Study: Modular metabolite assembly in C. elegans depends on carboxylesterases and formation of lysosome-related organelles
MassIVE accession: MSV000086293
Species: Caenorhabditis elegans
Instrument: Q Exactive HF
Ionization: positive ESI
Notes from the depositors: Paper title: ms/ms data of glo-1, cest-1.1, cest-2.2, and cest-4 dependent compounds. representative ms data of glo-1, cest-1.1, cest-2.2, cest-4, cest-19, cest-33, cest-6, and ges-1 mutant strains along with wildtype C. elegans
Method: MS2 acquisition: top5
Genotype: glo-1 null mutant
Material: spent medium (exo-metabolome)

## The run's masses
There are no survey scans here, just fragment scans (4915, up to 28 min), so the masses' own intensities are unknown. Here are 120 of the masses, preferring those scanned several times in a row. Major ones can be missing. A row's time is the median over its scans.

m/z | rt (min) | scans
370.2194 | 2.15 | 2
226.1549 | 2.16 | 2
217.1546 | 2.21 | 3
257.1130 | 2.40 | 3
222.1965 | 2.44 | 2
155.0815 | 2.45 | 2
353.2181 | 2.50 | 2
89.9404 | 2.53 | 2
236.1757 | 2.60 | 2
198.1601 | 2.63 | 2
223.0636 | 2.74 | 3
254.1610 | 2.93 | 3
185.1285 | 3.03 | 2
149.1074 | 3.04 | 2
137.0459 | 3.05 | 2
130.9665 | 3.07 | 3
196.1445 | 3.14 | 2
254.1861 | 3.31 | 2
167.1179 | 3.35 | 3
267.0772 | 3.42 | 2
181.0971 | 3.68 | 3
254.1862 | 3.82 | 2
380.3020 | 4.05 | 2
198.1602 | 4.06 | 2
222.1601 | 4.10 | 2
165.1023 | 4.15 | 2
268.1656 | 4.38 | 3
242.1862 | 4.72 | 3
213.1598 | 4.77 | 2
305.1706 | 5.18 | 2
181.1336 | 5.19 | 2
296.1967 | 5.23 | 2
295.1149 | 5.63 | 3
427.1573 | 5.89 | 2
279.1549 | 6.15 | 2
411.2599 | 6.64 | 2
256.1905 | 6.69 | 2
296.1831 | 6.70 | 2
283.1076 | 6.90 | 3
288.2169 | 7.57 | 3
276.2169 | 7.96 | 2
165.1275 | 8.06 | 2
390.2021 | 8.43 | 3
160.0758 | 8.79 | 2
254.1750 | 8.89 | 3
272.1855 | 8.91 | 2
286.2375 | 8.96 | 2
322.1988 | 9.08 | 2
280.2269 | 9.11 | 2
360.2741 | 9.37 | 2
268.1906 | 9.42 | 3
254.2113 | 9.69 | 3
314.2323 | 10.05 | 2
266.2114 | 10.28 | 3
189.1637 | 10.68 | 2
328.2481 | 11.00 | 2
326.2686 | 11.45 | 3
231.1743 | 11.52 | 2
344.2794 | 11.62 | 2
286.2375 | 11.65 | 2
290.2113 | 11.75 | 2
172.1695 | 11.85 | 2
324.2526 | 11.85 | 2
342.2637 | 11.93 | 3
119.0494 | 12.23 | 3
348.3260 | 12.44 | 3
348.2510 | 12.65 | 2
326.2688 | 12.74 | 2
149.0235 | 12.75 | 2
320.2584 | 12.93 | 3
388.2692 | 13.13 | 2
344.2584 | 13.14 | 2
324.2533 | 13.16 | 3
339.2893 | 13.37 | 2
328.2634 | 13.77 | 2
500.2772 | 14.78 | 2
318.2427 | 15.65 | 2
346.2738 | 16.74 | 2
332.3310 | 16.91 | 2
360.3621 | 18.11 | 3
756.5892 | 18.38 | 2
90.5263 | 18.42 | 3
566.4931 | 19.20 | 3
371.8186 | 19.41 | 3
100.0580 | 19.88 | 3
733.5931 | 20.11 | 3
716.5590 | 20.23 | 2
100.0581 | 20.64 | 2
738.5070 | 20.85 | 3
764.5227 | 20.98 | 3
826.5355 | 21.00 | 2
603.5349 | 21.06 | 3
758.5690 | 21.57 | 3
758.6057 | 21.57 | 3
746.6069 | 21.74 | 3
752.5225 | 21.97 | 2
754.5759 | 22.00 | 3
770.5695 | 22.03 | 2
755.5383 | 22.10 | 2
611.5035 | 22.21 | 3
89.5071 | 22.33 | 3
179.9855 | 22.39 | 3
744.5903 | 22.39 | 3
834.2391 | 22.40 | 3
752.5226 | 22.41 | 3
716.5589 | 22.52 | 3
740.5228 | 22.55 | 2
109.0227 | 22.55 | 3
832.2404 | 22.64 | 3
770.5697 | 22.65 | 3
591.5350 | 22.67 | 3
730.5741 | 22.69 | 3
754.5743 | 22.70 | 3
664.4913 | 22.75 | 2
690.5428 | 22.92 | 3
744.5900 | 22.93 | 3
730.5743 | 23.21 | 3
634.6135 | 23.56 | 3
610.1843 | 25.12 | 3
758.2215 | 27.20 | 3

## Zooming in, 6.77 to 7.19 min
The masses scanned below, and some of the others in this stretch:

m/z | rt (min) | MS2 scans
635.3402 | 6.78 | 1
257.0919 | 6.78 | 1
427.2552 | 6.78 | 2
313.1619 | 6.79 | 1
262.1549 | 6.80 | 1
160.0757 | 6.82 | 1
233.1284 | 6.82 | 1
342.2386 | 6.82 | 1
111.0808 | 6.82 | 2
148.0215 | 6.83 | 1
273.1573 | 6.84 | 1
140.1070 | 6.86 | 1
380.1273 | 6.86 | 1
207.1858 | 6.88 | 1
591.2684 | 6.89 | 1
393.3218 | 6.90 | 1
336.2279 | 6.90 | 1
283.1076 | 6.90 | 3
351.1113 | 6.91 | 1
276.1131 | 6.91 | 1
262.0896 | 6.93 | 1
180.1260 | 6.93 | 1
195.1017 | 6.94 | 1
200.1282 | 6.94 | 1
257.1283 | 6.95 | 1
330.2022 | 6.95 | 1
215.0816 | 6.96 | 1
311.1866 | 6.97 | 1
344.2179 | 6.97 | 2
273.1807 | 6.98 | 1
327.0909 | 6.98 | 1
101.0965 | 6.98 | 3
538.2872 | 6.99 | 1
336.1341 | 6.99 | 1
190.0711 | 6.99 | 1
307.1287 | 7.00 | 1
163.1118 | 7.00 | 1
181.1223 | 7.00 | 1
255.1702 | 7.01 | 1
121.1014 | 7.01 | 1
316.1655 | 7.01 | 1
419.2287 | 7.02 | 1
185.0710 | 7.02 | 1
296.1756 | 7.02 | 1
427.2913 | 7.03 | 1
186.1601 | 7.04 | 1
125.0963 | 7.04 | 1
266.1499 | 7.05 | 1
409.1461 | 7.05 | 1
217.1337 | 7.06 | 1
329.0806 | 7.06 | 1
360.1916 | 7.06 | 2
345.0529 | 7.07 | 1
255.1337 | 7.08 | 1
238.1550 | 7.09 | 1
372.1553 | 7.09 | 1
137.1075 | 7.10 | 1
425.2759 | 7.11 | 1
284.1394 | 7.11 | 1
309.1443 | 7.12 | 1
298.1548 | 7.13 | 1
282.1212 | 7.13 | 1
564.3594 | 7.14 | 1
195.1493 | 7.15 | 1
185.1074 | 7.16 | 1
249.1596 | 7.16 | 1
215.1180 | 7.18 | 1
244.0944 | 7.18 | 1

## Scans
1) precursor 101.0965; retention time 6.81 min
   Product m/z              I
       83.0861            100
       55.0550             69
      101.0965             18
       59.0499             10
C6H13O+; most likely C6H12O as [M+H]+. No structure assigned. Estimated probability 0.74.
Fragment ions: m/z 55.0550 C4H7+; m/z 59.0499 C3H7O+; m/z 83.0861 C6H11+; m/z 101.0965 C6H13O+ precursor

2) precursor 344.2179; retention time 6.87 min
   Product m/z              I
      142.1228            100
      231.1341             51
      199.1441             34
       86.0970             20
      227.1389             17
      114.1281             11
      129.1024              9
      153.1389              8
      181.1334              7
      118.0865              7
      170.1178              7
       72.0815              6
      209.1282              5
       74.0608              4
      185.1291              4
Ion formula C16H30N3O5+; adduct and structure open. Estimated probability 0.96.
Fragment ions: m/z 72.0815 C4H10N+; m/z 74.0608 C3H8NO+; m/z 86.0970 C5H12N+; m/z 114.1281 C7H16N+; m/z 118.0865 C5H12NO2+; m/z 129.1024 C6H13N2O+; m/z 142.1228 C8H16NO+; m/z 153.1389 C9H17N2+; m/z 170.1178 C9H16NO2+; m/z 181.1334 C10H17N2O+; m/z 185.1291 C9H17N2O2+; m/z 199.1441 C10H19N2O2+; m/z 231.1341 C10H19N2O4+

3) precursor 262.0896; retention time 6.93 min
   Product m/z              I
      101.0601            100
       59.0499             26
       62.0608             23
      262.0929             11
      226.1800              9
Ion formula probably C14H16NO2S+. Estimated probability 0.64.
Fragment ions: m/z 59.0499 C3H7O+; m/z 62.0608 C2H8NO+; m/z 101.0601 C5H9O2+; m/z 262.0929 C14H16NO2S+ precursor

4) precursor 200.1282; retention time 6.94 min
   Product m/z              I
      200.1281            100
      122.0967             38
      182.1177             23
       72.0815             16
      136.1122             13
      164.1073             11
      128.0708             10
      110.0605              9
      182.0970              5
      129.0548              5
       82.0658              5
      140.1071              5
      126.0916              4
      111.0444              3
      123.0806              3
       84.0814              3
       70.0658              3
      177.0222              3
Ion formula C10H18NO3+; adduct and structure open. Estimated probability 1.00.
Fragment ions: m/z 70.0658 C4H8N+; m/z 72.0815 C4H10N+; m/z 82.0658 C5H8N+; m/z 84.0814 C5H10N+; m/z 110.0605 C6H8NO+; m/z 111.0444 C6H7O2+; m/z 122.0967 C8H12N+; m/z 123.0806 C8H11O+; m/z 126.0916 C7H12NO+; m/z 128.0708 C6H10NO2+; m/z 129.0548 C6H9O3+; m/z 136.1122 C9H14N+; m/z 140.1071 C8H14NO+; m/z 164.1073 C10H14NO+; m/z 182.1177 C10H16NO2+; m/z 200.1281 C10H18NO3+ precursor

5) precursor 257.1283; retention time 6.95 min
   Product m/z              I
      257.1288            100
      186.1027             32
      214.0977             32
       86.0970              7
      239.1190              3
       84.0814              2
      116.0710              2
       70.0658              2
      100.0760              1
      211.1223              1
Ion formula probably C15H17N2O2+. This ion alone may not settle the call.

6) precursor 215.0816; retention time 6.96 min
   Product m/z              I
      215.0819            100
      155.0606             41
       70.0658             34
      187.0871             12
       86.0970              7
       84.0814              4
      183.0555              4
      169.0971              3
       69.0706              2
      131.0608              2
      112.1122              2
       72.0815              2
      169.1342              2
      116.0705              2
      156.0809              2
Ion formula C12H11N2O2+; adduct and structure open. Estimated probability 0.99.
Fragment ions: m/z 131.0608 C8H7N2+; m/z 155.0606 C10H7N2+; m/z 156.0809 C11H10N+; m/z 183.0555 C11H7N2O+; m/z 187.0871 C11H11N2O+; m/z 215.0819 C12H11N2O2+ precursor

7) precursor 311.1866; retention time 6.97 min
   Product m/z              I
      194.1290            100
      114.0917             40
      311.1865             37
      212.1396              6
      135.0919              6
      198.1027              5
Low-mass fragments fit 135.0919 C8H11N2+, 114.0917 C6H12NO+.

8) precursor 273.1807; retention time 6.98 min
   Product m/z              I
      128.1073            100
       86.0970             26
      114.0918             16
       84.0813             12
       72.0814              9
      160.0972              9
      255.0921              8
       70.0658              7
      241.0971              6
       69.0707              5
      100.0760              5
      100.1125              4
C13H25N2O4+; most likely C13H24N2O4 as [M+H]+. No structure assigned. Estimated probability 0.91. Class: Carboxylic acids and derivatives.
Fragment ions: m/z 69.0707 C5H9+; m/z 70.0658 C4H8N+; m/z 72.0814 C4H10N+; m/z 84.0813 C5H10N+; m/z 86.0970 C5H12N+; m/z 100.0760 C5H10NO+; m/z 100.1125 C6H14N+; m/z 114.0918 C6H12NO+; m/z 128.1073 C7H14NO+; m/z 160.0972 C7H14NO3+

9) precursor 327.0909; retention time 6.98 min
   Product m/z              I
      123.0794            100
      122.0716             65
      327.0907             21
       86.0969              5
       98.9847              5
Formula candidates: C16H15N4O2S+ 0.73; C10H16N4NaO7+ 0.27. Top candidate: [M+H]+ of C16H14N4O2S. Low-mass fragments fit 122.0716 C6H8N3+, 86.0969 C5H12N+.

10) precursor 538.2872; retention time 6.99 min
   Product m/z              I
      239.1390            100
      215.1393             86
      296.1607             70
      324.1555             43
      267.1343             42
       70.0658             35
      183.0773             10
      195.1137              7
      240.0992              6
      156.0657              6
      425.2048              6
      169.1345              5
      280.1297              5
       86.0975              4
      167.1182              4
Low-mass fragments fit 156.0657 C7H10NO3+, 70.0658 C4H8N+.

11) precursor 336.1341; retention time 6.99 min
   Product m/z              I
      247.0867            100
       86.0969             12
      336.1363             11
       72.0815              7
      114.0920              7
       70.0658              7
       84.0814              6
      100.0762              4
Low-mass fragments fit 114.0920 C6H12NO+, 86.0969 C5H12N+, 84.0814 C5H10N+, 72.0815 C4H10N+, 70.0658 C4H8N+.

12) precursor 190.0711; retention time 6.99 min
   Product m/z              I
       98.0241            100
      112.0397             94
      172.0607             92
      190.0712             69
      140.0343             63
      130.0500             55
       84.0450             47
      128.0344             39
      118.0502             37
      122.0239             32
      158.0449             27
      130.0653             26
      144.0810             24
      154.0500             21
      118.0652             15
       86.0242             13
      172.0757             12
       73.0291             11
Ion formula C7H12NO5+; adduct and structure open. Estimated probability 1.00.
Fragment ions: m/z 73.0291 C3H5O2+; m/z 84.0450 C4H6NO+; m/z 86.0242 C3H4NO2+; m/z 98.0241 C4H4NO2+; m/z 112.0397 C5H6NO2+; m/z 118.0502 C4H8NO3+; m/z 122.0239 C6H4NO2+; m/z 128.0344 C5H6NO3+; m/z 130.0500 C5H8NO3+; m/z 140.0343 C6H6NO3+; m/z 154.0500 C7H8NO3+; m/z 158.0449 C6H8NO4+; m/z 172.0607 C7H10NO4+; m/z 190.0712 C7H12NO5+ precursor

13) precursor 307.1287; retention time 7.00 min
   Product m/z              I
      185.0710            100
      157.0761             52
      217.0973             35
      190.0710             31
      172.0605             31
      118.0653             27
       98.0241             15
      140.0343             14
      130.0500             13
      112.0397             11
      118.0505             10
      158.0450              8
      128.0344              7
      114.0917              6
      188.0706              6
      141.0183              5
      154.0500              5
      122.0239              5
C15H19N2O5+; most likely C15H18N2O5 as [M+H]+. No structure assigned. Estimated probability 0.99.
Fragment ions: m/z 98.0241 C4H4NO2+; m/z 112.0397 C5H6NO2+; m/z 114.0917 C6H12NO+; m/z 118.0505 C4H8NO3+; m/z 118.0653 C8H8N+; m/z 122.0239 C6H4NO2+; m/z 128.0344 C5H6NO3+; m/z 130.0500 C5H8NO3+; m/z 140.0343 C6H6NO3+; m/z 141.0183 C6H5O4+; m/z 154.0500 C7H8NO3+; m/z 157.0761 C10H9N2+; m/z 158.0450 C6H8NO4+; m/z 172.0605 C7H10NO4+; m/z 185.0710 C11H9N2O+; m/z 188.0706 C11H10NO2+; m/z 190.0710 C7H12NO5+; m/z 217.0973 C12H13N2O2+

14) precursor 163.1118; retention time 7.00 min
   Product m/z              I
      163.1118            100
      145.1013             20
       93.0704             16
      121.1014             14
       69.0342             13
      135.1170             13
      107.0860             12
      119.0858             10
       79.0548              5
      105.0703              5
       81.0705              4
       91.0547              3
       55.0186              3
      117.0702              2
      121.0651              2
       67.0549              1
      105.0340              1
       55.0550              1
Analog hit: 3-(2-methylpropyl)-3a,4,5,6-tetrahydro-2-benzofuran-1(3h)-one | CC(C)CC1OC(=O)C2=CCCCC21 | [M+H-H2O]+ | delta -14.0157 | -CH2. That gives C11H15O+. Treat the relationship as a lead only.
Fragment ions: m/z 55.0186 C3H3O+; m/z 55.0550 C4H7+; m/z 67.0549 C5H7+; m/z 69.0342 C4H5O+; m/z 79.0548 C6H7+; m/z 81.0705 C6H9+; m/z 91.0547 C7H7+; m/z 93.0704 C7H9+; m/z 105.0703 C8H9+; m/z 107.0860 C8H11+; m/z 117.0702 C9H9+; m/z 119.0858 C9H11+; m/z 121.0651 C8H9O+; m/z 121.1014 C9H13+; m/z 135.1170 C10H15+; m/z 145.1013 C11H13+; m/z 163.1118 C11H15O+ precursor

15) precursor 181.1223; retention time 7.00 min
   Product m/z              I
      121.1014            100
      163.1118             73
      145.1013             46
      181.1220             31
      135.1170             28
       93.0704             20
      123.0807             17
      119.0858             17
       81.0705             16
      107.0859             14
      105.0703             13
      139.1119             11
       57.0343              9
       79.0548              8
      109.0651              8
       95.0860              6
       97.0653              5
[M+H]+ of C11H16O2. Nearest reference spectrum Dihydroactinidiolide, CC1(C)CCCC2(C)OC(=O)C=C12; the fit is partial, so an isomer is as likely. Belongs to Organoheterocyclic compounds / Benzofurans.
Fragment ions: m/z 79.0548 C6H7+; m/z 81.0705 C6H9+; m/z 93.0704 C7H9+; m/z 95.0860 C7H11+; m/z 97.0653 C6H9O+; m/z 105.0703 C8H9+; m/z 107.0859 C8H11+; m/z 119.0858 C9H11+; m/z 121.1014 C9H13+; m/z 123.0807 C8H11O+; m/z 135.1170 C10H15+; m/z 145.1013 C11H13+; m/z 163.1118 C11H15O+; m/z 181.1220 C11H17O2+ precursor

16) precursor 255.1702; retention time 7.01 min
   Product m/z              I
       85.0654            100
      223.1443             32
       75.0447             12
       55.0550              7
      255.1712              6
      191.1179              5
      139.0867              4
C13H23N2O3+; most likely C13H22N2O3 as [M+H]+. No structure assigned. Estimated probability 0.70.
Fragment ions: m/z 55.0550 C4H7+; m/z 75.0447 C3H7O2+; m/z 85.0654 C5H9O+; m/z 139.0867 C7H11N2O+; m/z 191.1179 C11H15N2O+; m/z 223.1443 C12H19N2O2+; m/z 255.1712 C13H23N2O3+ precursor

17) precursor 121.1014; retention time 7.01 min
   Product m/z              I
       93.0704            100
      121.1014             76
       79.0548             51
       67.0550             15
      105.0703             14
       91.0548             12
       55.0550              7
Ion formula C9H13+; adduct and structure open. Possibly formed in the source. Estimated probability 1.00.
Fragment ions: m/z 55.0550 C4H7+; m/z 67.0550 C5H7+; m/z 79.0548 C6H7+; m/z 91.0548 C7H7+; m/z 93.0704 C7H9+; m/z 105.0703 C8H9+; m/z 121.1014 C9H13+ precursor

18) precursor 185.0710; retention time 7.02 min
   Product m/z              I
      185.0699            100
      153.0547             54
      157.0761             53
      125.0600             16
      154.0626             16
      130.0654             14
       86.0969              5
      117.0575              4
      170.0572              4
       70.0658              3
Precursor loses CO to 157.0761. Low-mass fragments fit 130.0654 C9H8N+.

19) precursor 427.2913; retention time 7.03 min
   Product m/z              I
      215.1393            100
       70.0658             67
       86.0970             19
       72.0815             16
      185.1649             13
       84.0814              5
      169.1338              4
C21H39N4O5+; most likely C21H38N4O5 as [M+H]+. No structure assigned. Estimated probability 1.00. Class: Polypeptides.
Chance of each structure for C21H38N4O5 [M+H]+: CC(C)CC(NC(=O)C(N)C(C)C)C(=O)N1CCCC1C(=O)NC(C(=O)O)C(C)C 0.15; CCC(C)C(NC(=O)C(N)C(C)C)C(=O)N1CCCC1C(=O)NC(C(=O)O)C(C)C (in silico) 0.07; none of these 0.78
Fragment ions: m/z 70.0658 C4H8N+; m/z 72.0815 C4H10N+; m/z 84.0814 C5H10N+; m/z 86.0970 C5H12N+; m/z 169.1338 C9H17N2O+; m/z 185.1649 C10H21N2O+; m/z 215.1393 C10H19N2O3+

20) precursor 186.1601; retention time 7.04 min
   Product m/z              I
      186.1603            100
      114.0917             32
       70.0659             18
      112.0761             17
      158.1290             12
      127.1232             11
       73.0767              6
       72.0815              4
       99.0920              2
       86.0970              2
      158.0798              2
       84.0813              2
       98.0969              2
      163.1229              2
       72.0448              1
C9H20N3O+; most likely C9H19N3O as [M+H]+. No structure assigned. Estimated probability 0.84.
Fragment ions: m/z 70.0659 C4H8N+; m/z 72.0448 C3H6NO+; m/z 72.0815 C4H10N+; m/z 73.0767 C3H9N2+; m/z 84.0813 C5H10N+; m/z 86.0970 C5H12N+; m/z 98.0969 C6H12N+; m/z 99.0920 C5H11N2+; m/z 112.0761 C6H10NO+; m/z 114.0917 C6H12NO+; m/z 127.1232 C7H15N2+; m/z 158.1290 C7H16N3O+; m/z 186.1603 C9H20N3O+ precursor

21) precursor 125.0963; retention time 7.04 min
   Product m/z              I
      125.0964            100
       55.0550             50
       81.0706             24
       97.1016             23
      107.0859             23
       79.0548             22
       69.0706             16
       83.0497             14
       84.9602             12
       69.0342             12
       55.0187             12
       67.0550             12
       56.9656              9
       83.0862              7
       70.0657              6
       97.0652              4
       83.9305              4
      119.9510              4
Precursor loses H2O to 107.0859, CO to 97.1016, C3H6 to 83.0497, C2H6O to 79.0548. Low-mass fragments fit 107.0859 C8H11+, 97.1016 C7H13+, 97.0652 C6H9O+, 83.0862 C6H11+, 83.0497 C5H7O+, 81.0706 C6H9+, 79.0548 C6H7+, 70.0657 C4H8N+, 69.0706 C5H9+, 69.0342 C4H5O+, 67.0550 C5H7+.

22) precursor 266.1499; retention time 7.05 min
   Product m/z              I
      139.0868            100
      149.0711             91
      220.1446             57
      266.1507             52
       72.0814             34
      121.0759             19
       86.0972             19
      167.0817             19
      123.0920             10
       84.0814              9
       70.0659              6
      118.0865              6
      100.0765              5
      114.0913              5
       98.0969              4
C13H20N3O3+; most likely C13H19N3O3 as [M+H]+. No structure assigned. Estimated probability 0.75. Class: Carboxylic acids and derivatives.
Fragment ions: m/z 70.0659 C4H8N+; m/z 72.0814 C4H10N+; m/z 84.0814 C5H10N+; m/z 86.0972 C5H12N+; m/z 98.0969 C6H12N+; m/z 100.0765 C5H10NO+; m/z 114.0913 C6H12NO+; m/z 118.0865 C5H12NO2+; m/z 121.0759 C7H9N2+; m/z 123.0920 C7H11N2+; m/z 139.0868 C7H11N2O+; m/z 149.0711 C8H9N2O+; m/z 167.0817 C8H11N2O2+; m/z 220.1446 C12H18N3O+; m/z 266.1507 C13H20N3O3+ precursor

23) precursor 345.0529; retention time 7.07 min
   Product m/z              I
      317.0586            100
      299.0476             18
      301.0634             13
Precursor loses CO to 317.0586, CO2 to 301.0634, CH2O2 to 299.0476.

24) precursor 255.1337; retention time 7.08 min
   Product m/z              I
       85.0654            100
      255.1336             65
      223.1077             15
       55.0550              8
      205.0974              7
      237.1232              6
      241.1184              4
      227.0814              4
Ion formula probably C12H19N2O4+. Estimated probability 0.65.
Fragment ions: m/z 55.0550 C4H7+; m/z 85.0654 C5H9O+; m/z 205.0974 C11H13N2O2+; m/z 223.1077 C11H15N2O3+; m/z 241.1184 C11H17N2O4+; m/z 255.1336 C12H19N2O4+ precursor

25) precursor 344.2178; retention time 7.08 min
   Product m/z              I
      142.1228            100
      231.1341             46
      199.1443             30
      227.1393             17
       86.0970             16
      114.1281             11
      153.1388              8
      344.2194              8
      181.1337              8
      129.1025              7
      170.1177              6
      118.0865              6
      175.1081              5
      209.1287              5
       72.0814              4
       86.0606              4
Ion formula C16H30N3O5+; adduct and structure open. Estimated probability 0.96.
Fragment ions: m/z 72.0814 C4H10N+; m/z 86.0606 C4H8NO+; m/z 86.0970 C5H12N+; m/z 114.1281 C7H16N+; m/z 118.0865 C5H12NO2+; m/z 129.1025 C6H13N2O+; m/z 142.1228 C8H16NO+; m/z 153.1388 C9H17N2+; m/z 170.1177 C9H16NO2+; m/z 175.1081 C7H15N2O3+; m/z 181.1337 C10H17N2O+; m/z 199.1443 C10H19N2O2+; m/z 209.1287 C11H17N2O2+; m/z 227.1393 C11H19N2O3+; m/z 231.1341 C10H19N2O4+; m/z 344.2194 C16H30N3O5+ precursor

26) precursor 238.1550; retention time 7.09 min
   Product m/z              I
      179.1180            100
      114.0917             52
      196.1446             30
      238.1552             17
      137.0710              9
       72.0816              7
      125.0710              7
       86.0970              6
C12H20N3O2+; most likely C12H19N3O2 as [M+H]+. No structure assigned. Estimated probability 0.89.
Fragment ions: m/z 72.0816 C4H10N+; m/z 86.0970 C5H12N+; m/z 114.0917 C6H12NO+; m/z 125.0710 C6H9N2O+; m/z 137.0710 C7H9N2O+; m/z 179.1180 C10H15N2O+; m/z 196.1446 C10H18N3O+; m/z 238.1552 C12H20N3O2+ precursor

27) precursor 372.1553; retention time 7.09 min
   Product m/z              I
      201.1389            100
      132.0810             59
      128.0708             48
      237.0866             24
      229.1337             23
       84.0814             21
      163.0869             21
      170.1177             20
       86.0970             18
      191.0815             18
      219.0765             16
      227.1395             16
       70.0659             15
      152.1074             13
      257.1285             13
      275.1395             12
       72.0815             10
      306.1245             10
Ion formula probably C19H22N3O5+. Estimated probability 0.70.
Fragment ions: m/z 70.0659 C4H8N+; m/z 72.0815 C4H10N+; m/z 84.0814 C5H10N+; m/z 86.0970 C5H12N+; m/z 128.0708 C6H10NO2+; m/z 132.0810 C9H10N+; m/z 152.1074 C9H14NO+; m/z 163.0869 C9H11N2O+; m/z 170.1177 C9H16NO2+; m/z 191.0815 C10H11N2O2+; m/z 201.1389 C13H17N2+; m/z 219.0765 C11H11N2O3+; m/z 229.1337 C14H17N2O+; m/z 275.1395 C15H19N2O3+; m/z 306.1245 C18H16N3O2+

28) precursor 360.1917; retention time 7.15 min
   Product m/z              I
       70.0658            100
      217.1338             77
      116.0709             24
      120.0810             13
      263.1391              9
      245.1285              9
[M+H]+ of C19H25N3O4; a weak lead is Pro-Phe-Pro, O=C(NC(Cc1ccccc1)C(=O)N1CCCC1C(=O)O)C1CCCN1 or something close to it. Estimated probability 0.54. Class: Polypeptides.
Fragment ions: m/z 70.0658 C4H8N+; m/z 116.0709 C5H10NO2+; m/z 120.0810 C8H10N+; m/z 217.1338 C13H17N2O+

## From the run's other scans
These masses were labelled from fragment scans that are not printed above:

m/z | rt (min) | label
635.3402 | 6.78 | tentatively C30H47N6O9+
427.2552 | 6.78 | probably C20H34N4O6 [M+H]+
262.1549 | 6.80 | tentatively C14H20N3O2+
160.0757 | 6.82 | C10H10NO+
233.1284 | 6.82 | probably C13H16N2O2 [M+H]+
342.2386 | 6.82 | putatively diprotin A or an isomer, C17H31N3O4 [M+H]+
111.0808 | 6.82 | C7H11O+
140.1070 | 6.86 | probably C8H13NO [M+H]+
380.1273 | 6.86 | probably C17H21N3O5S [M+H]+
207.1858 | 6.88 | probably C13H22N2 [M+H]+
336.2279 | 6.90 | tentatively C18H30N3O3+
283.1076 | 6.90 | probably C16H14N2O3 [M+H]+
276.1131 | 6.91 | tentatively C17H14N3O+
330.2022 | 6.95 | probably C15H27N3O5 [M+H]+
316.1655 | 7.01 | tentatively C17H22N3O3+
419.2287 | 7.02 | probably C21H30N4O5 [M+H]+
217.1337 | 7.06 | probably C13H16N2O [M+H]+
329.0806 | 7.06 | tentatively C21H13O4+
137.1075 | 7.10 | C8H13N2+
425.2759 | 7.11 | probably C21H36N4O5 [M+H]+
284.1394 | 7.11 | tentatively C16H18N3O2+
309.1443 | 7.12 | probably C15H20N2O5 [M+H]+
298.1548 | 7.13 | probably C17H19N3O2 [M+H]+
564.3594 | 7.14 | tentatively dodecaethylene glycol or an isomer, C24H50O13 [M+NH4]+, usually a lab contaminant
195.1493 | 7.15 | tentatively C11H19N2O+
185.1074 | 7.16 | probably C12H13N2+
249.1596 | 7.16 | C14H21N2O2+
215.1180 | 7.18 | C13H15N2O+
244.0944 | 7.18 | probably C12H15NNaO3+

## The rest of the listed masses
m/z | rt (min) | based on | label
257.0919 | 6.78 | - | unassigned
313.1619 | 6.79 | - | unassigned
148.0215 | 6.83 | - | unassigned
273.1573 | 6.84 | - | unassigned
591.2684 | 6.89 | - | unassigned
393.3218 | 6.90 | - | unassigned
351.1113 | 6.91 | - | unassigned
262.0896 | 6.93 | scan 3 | tentatively C14H16NO2S+
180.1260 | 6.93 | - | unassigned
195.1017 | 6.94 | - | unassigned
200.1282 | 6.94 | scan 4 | C10H18NO3+
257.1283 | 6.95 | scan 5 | tentatively C15H17N2O2+
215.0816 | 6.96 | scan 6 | C12H11N2O2+
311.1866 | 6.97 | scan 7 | unassigned
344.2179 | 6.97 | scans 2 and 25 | C16H30N3O5+
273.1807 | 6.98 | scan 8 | probably C13H24N2O4 [M+H]+
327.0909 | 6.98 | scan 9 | unassigned
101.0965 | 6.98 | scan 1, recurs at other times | probably C6H12O [M+H]+ (perhaps background, or a peak's tail)
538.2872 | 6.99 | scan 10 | unassigned
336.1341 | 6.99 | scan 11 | unassigned
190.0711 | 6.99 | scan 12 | C7H12NO5+
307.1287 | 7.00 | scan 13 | probably C15H18N2O5 [M+H]+
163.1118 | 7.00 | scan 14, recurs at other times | C11H15O+ (perhaps background, or a peak's tail)
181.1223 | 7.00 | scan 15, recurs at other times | tentatively Dihydroactinidiolide or an isomer, C11H16O2 [M+H]+ (perhaps background, or a peak's tail)
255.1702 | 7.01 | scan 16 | probably C13H22N2O3 [M+H]+
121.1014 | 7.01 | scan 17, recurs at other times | C9H13+ (perhaps background, or a peak's tail)
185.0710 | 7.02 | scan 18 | unassigned
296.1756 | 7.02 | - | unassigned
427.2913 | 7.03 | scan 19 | probably C21H38N4O5 [M+H]+
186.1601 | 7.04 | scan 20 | probably C9H19N3O [M+H]+
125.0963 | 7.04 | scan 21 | unassigned
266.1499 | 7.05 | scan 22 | probably C13H19N3O3 [M+H]+
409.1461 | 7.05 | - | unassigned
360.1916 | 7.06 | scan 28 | tentatively Pro-Phe-Pro or an isomer, C19H25N3O4 [M+H]+
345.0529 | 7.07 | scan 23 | unassigned
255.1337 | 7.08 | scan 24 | tentatively C12H19N2O4+
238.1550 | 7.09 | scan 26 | probably C12H19N3O2 [M+H]+
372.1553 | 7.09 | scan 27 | tentatively C19H22N3O5+
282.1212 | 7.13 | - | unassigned